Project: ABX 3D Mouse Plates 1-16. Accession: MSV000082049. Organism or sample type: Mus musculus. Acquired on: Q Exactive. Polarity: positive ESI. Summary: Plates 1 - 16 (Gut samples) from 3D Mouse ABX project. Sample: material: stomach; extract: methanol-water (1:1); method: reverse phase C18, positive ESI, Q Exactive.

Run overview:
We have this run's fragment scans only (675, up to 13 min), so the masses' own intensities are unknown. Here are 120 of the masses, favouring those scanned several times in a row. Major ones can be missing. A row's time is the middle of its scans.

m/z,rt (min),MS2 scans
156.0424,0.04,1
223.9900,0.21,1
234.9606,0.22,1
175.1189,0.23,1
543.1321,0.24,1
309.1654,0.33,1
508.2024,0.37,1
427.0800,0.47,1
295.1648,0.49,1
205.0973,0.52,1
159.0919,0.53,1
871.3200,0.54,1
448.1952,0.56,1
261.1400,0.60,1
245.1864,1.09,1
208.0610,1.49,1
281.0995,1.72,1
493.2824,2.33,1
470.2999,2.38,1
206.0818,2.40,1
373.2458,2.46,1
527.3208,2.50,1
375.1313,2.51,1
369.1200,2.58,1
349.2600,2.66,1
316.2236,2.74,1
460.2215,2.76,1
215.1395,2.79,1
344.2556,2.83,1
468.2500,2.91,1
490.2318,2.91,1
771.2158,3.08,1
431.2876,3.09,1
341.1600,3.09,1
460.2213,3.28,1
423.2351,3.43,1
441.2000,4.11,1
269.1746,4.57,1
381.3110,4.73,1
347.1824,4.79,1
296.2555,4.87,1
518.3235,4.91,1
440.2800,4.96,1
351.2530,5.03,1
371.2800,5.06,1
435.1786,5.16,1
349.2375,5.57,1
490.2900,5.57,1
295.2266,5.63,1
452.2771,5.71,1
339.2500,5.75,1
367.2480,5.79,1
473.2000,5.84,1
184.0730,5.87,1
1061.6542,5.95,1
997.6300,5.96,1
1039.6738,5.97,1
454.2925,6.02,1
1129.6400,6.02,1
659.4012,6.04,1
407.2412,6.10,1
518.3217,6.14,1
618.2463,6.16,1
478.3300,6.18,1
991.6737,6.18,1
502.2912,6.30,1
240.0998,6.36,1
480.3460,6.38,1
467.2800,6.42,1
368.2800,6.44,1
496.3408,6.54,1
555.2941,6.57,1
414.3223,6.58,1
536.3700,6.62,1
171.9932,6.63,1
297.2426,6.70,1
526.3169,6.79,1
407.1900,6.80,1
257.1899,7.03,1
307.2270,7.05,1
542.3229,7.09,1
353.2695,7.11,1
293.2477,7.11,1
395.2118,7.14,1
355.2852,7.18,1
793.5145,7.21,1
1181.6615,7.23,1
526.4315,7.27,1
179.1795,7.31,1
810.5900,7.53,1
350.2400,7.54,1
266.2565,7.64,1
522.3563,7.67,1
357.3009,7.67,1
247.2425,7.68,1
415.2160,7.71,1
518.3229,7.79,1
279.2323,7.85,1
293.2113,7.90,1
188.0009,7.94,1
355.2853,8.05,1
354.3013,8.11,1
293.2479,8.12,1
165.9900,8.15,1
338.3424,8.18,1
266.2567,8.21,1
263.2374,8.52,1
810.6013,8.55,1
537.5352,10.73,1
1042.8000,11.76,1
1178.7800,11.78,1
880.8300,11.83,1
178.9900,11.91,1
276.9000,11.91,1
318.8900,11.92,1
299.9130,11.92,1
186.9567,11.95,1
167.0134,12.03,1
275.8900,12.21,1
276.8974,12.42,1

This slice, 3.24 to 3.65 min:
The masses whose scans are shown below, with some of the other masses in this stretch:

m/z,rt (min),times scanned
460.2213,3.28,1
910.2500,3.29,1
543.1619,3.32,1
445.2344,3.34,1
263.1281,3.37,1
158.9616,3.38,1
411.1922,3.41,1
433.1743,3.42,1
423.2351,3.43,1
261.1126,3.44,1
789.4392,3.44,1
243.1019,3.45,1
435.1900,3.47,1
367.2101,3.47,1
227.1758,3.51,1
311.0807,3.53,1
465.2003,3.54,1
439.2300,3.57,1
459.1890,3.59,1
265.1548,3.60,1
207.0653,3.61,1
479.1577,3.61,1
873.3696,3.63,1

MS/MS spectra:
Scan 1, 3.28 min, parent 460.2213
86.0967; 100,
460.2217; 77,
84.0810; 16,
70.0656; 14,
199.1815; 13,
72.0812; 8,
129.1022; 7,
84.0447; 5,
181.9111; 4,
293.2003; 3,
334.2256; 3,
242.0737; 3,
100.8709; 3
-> Ion formula probably C22H30N5O6+. Another ion of the same compound would help confirm this.
Fragment ions: m/z 460.2217 C22H30N5O6+ (precursor); m/z 199.1815 C11H23N2O+; m/z 129.1022 C6H13N2O+; m/z 86.0967 C5H12N+; m/z 84.0810 C5H10N+; m/z 84.0447 C4H6NO+; m/z 72.0812 C4H10N+; m/z 70.0656 C4H8N+

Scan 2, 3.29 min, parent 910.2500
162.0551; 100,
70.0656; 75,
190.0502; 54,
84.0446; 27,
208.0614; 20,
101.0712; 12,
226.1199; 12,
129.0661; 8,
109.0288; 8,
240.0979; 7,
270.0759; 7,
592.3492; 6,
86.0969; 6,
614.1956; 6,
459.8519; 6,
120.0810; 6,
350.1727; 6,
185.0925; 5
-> Fragments with one fitting formula: 129.0661 C5H9N2O2+, 120.0810 C8H10N+, 109.0288 C6H5O2+, 101.0712 C4H9N2O+, 86.0969 C5H12N+, 84.0446 C4H6NO+, 70.0656 C4H8N+. Commonly read as 84.0446 (glutamate or glutamine fragment), 70.0656 (proline immonium), though other structures fit.

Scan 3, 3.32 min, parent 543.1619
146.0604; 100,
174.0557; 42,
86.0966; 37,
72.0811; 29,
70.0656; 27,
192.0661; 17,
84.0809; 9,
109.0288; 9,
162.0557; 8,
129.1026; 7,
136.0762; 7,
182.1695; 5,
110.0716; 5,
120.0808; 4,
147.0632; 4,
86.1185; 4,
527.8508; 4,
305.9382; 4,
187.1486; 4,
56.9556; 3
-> Fragments with one fitting formula: 136.0762 C8H10NO+, 129.1026 C6H13N2O+, 109.0288 C6H5O2+, 86.0966 C5H12N+, 84.0809 C5H10N+, 72.0811 C4H10N+, 70.0656 C4H8N+. Commonly read as 86.0966 (leucine or isoleucine immonium), 70.0656 (proline immonium), though other structures fit. Tentative formulas, best first: C26H27N2O11+ 0.17.

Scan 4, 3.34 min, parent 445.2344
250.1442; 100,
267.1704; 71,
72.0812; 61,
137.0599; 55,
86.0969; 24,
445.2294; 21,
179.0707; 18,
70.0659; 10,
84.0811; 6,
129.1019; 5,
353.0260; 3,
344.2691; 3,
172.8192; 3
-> Tentatively JBIR-94, COc1cc(CCC(=O)NCCCCNC(=O)CCc2ccc(O)c(OC)c2)ccc1O (C24H32N2O6, [M+H]+).
Structure candidates for C24H32N2O6 [M+H]+, most likely first: 0.68 JBIR-94, COc1cc(CCC(=O)NCCCCNC(=O)CCc2ccc(O)c(OC)c2)ccc1O; 0.32 other
Fragment ions: m/z 445.2294 C24H33N2O6+ (precursor); m/z 267.1704 C14H23N2O3+; m/z 250.1442 C14H20NO3+; m/z 179.0707 C10H11O3+; m/z 137.0599 C8H9O2+; m/z 129.1019 C6H13N2O+; m/z 86.0969 C5H12N+; m/z 84.0811 C5H10N+; m/z 72.0812 C4H10N+; m/z 70.0659 C4H8N+

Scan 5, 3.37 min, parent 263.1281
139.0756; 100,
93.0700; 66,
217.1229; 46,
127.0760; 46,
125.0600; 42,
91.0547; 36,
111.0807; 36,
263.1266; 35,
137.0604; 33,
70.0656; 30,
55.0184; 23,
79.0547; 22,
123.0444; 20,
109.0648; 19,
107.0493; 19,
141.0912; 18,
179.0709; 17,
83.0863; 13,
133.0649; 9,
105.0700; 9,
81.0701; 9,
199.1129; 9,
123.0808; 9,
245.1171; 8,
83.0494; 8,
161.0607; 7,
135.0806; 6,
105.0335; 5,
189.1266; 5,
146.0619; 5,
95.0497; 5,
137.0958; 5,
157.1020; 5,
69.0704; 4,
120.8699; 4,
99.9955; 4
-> Losses from the precursor: CH2O2 to 217.1229. Fragments with one fitting formula: 127.0760 C7H11O2+, 123.0444 C7H7O2+, 105.0700 C8H9+, 93.0700 C7H9+, 91.0547 C7H7+, 83.0863 C6H11+, 83.0494 C5H7O+, 81.0701 C6H9+, 79.0547 C6H7+, 70.0656 C4H8N+, 55.0184 C3H3O+. Commonly read as 91.0547 (benzyl or tropylium), 70.0656 (proline immonium), though other structures fit.

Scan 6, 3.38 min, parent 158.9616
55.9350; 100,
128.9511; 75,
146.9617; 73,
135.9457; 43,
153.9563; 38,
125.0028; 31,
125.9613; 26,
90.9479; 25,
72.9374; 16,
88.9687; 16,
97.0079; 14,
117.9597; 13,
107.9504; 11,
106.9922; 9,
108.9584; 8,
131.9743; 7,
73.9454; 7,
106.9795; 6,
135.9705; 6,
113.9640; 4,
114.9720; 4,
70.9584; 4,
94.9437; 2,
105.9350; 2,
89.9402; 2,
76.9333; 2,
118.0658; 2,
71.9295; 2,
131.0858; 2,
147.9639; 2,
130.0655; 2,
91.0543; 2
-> Likely salt cluster ion.

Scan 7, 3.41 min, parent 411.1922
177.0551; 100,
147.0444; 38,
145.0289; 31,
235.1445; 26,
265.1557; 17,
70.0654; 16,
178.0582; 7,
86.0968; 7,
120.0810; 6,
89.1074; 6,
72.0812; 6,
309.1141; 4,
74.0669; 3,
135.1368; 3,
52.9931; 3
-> [M+H]+ of C23H26N2O5, probably COc1cc(C=CC(=O)NCCCCNC(=O)C=Cc2ccc(O)cc2)ccc1O.
Structure candidates for C23H26N2O5 [M+H]+, most likely first: 0.71 COc1cc(C=CC(=O)NCCCCNC(=O)C=Cc2ccc(O)cc2)ccc1O; 0.04 Coumaroyl feruloylputrescine, COc1cc(C=CC(=O)N(CCCCN)C(=O)C=Cc2ccc(O)cc2)ccc1O; 0.25 other
Fragment ions: m/z 265.1557 C14H21N2O3+; m/z 235.1445 C13H19N2O2+ (piece *NCCCCNC(=O)C=Cc1ccc(O)cc1); m/z 177.0551 C10H9O3+ feruloyl acylium; m/z 147.0444 C9H7O2+ coumaroyl acylium; m/z 145.0289 C9H5O2+; m/z 120.0810 C8H10N+; m/z 89.1074 C4H13N2+; m/z 86.0968 C5H12N+; m/z 72.0812 C4H10N+; m/z 70.0654 C4H8N+

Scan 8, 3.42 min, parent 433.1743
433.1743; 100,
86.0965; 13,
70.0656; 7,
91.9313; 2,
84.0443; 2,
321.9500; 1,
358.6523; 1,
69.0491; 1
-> Comes out with scan 7, and the two masses fit one molecule, C23H26N2O5, as [M+H]+ there and [M+Na]+ here. The ion is then C23H26N2NaO5+.
Fragment ions: m/z 433.1743 C23H26N2NaO5+ (precursor); m/z 86.0965 C5H12N+; m/z 84.0443 C4H6NO+; m/z 70.0656 C4H8N+

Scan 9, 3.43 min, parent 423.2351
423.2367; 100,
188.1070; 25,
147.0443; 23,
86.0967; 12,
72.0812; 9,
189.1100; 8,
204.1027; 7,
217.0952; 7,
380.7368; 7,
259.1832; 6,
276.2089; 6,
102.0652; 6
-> Likely formula C19H30N6O5 ([M+H]+, ion C19H31N6O5+). Likely class: Polypeptides. A better scan would help confirm this.
Structure candidates for C19H30N6O5 [M+H]+, most likely first: 0.09 CC(NC(=O)C1CCCN1)C(=O)NC(C(=O)NC(Cc1cnc[nH]1)C(=O)O)C(C)C (in silico); 0.05 CC(N)C(=O)N1CCCC1C(=O)NC(C(=O)NC(Cc1cnc[nH]1)C(=O)O)C(C)C (in silico); 0.86 other
Fragment ions: m/z 423.2367 C19H31N6O5+ (precursor); m/z 204.1027 C12H14NO2+; m/z 188.1070 C12H14NO+; m/z 147.0443 C9H7O2+; m/z 86.0967 C5H12N+; m/z 72.0812 C4H10N+

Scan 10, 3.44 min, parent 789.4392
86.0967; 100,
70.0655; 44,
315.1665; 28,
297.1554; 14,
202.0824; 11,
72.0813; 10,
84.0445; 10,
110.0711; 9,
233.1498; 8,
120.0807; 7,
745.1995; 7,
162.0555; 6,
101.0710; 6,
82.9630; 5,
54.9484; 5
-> Fragments with one fitting formula: 120.0807 C8H10N+, 110.0711 C5H8N3+, 101.0710 C4H9N2O+, 86.0967 C5H12N+, 84.0445 C4H6NO+, 72.0813 C4H10N+, 70.0655 C4H8N+. Commonly read as 86.0967 (leucine or isoleucine immonium), 70.0655 (proline immonium), though other structures fit.

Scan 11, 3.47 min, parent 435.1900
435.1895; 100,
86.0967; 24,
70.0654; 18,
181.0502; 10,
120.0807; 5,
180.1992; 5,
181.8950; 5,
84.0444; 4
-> Likely formula C23H28N2O5 ([M+Na]+, ion C23H28N2NaO5+). Another ion of the same compound would help confirm this.
Fragment ions: m/z 435.1895 C23H28N2NaO5+ (precursor); m/z 181.0502 C9H9O4+; m/z 120.0807 C8H10N+; m/z 86.0967 C5H12N+; m/z 84.0444 C4H6NO+; m/z 70.0654 C4H8N+

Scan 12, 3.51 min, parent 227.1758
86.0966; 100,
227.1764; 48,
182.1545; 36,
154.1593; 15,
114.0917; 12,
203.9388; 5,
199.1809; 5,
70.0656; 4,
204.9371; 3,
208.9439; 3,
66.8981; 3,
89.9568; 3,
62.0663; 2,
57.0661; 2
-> Ion formula C12H23N2O2+; adduct and structure open.
Fragment ions: m/z 227.1764 C12H23N2O2+ (precursor); m/z 199.1809 C11H23N2O+ loss of CO; m/z 182.1545 C11H20NO+ loss of CH3NO; m/z 154.1593 C10H20N+ loss of C2H3NO2; m/z 114.0917 C6H12NO+; m/z 86.0966 C5H12N+; m/z 70.0656 C4H8N+

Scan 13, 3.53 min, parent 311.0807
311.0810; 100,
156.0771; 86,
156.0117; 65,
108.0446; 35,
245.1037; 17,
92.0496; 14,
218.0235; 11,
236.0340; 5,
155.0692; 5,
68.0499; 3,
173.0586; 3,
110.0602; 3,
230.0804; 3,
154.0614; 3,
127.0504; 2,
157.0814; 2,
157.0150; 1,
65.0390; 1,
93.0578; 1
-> C12H14N4O4S, seen as [M+H]+. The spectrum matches Sulfadimethoxine, COc1cc(NS(=O)(=O)c2ccc(N)cc2)nc(OC)n1 (MSI level 2). Alternative with the same formula: Sulfadoxine (COc1ncnc(NS(=O)(=O)c2ccc(N)cc2)c1OC).
Fragment ions: m/z 311.0810 C12H15N4O4S+ (precursor); m/z 245.1037 C12H13N4O2+ loss of H2O2S; m/z 218.0235 C6H8N3O4S+ loss of C6H7N; m/z 156.0771 C6H10N3O2+; m/z 156.0117 C6H6NO2S+; m/z 154.0614 C6H8N3O2+; m/z 127.0504 C5H7N2O2+; m/z 110.0602 C6H8NO+; m/z 108.0446 C6H6NO+; m/z 92.0496 C6H6N+; m/z 65.0390 C5H5+

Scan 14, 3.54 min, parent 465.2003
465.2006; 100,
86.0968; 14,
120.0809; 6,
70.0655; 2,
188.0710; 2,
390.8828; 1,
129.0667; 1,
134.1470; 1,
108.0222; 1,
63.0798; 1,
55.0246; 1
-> Likely formula C24H30N2O6 ([M+Na]+, ion C24H30N2NaO6+). Another ion of the same compound would help confirm this.
Fragment ions: m/z 465.2006 C24H30N2NaO6+ (precursor); m/z 188.0710 C11H10NO2+; m/z 129.0667 C5H9N2O2+; m/z 120.0809 C8H10N+; m/z 86.0968 C5H12N+; m/z 70.0655 C4H8N+

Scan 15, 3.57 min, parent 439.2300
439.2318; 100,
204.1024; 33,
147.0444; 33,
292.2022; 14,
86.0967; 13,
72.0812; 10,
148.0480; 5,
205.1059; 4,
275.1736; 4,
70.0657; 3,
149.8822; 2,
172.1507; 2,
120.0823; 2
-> Fragments with one fitting formula: 86.0967 C5H12N+, 72.0812 C4H10N+, 70.0657 C4H8N+. Commonly read as 86.0967 (leucine or isoleucine immonium), though other structures fit.

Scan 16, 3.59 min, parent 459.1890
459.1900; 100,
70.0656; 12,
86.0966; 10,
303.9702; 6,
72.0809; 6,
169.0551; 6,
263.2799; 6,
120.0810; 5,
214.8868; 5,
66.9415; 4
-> Ion formula probably C25H28N2NaO5+. Another ion of the same compound would help confirm this.
Fragment ions: m/z 459.1900 C25H28N2NaO5+ (precursor); m/z 120.0810 C8H10N+; m/z 86.0966 C5H12N+; m/z 72.0809 C4H10N+; m/z 70.0656 C4H8N+

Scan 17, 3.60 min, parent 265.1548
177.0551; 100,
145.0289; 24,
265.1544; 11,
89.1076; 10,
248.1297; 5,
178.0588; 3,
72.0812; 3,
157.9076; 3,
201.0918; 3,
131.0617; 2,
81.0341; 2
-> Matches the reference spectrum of Feruloylputrescine. Formula C14H20N2O3, ion [M+H]+, structure COc1cc(C=CC(=O)NCCCCN)ccc1O.
Fragment ions: m/z 265.1544 C14H21N2O3+ (precursor); m/z 248.1297 C14H18NO3+ loss of NH3; m/z 177.0551 C10H9O3+ feruloyl acylium; m/z 145.0289 C9H5O2+; m/z 89.1076 C4H13N2+ (piece *NCCCCN); m/z 72.0812 C4H10N+ (piece *CCCCN)

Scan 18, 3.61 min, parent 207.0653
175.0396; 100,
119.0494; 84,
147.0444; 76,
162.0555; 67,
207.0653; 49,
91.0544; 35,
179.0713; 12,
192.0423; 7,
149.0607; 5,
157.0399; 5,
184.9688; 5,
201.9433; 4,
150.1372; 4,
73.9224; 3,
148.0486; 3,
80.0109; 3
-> Ion formula C11H11O4+; adduct and structure open. Likely class: Cinnamic acids and derivatives.
Fragment ions: m/z 207.0653 C11H11O4+ (precursor); m/z 179.0713 C10H11O3+ loss of CO; m/z 175.0396 C10H7O3+ loss of CH4O; m/z 149.0607 C9H9O2+ loss of C2H2O2; m/z 147.0444 C9H7O2+ loss of C2H4O2; m/z 119.0494 C8H7O+ loss of C3H4O3; m/z 91.0544 C7H7+

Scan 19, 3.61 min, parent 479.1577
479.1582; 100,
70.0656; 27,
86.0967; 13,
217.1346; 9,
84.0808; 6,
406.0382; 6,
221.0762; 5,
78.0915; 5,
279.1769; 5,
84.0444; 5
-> Tentatively Diferuloyl putrescine, COc1cc(C=CC(=O)NCCCCNC(=O)C=Cc2ccc(O)c(OC)c2)ccc1O (C24H28N2O6, [M+K]+). Another ion of the same compound would help confirm this.
Fragment ions: m/z 479.1582 C24H28KN2O6+ (precursor); m/z 221.0762 C7H13N2O6+; m/z 217.1346 C13H17N2O+; m/z 86.0967 C5H12N+; m/z 84.0808 C5H10N+; m/z 84.0444 C4H6NO+; m/z 70.0656 C4H8N+

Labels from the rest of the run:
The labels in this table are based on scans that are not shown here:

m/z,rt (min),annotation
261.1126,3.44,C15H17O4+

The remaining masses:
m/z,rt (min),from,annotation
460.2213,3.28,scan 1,tentatively C22H30N5O6+
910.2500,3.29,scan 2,unassigned
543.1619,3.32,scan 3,unassigned
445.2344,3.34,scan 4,"tentatively JBIR-94, C24H32N2O6 [M+H]+"
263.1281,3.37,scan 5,unassigned
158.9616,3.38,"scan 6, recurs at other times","probably a salt cluster ion (perhaps background, or a peak's tail)"
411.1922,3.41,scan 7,"likely COc1cc(C=CC(=O)NCCCCNC(=O)C=Cc2ccc(O)cc2)ccc1O, C23H26N2O5 [M+H]+"
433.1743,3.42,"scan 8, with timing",probably [M+Na]+ of the molecule that gives 411.1922 (C23H26N2O5)
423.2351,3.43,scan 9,probably C19H30N6O5 [M+H]+
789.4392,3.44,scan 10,unassigned
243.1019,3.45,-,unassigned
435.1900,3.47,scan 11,probably C23H28N2O5 [M+Na]+
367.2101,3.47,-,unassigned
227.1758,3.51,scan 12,C12H23N2O2+
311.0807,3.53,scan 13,"putatively Sulfadimethoxine or an isomer, C12H14N4O4S [M+H]+, often an added standard"
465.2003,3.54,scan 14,probably C24H30N2O6 [M+Na]+
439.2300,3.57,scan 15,unassigned
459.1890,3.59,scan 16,tentatively C25H28N2NaO5+
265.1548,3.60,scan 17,"putatively Feruloylputrescine, C14H20N2O3 [M+H]+"
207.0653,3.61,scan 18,C11H11O4+
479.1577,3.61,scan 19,"tentatively Diferuloyl putrescine, C24H28N2O6 [M+K]+"
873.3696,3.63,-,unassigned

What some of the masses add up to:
- At 3.41 min, 2 masses probably come from one molecule, likely COc1cc(C=CC(=O)NCCCCNC(=O)C=Cc2ccc(O)cc2)ccc1O (C23H26N2O5): 411.1922 [M+H]+ and 433.1743 [M+Na]+.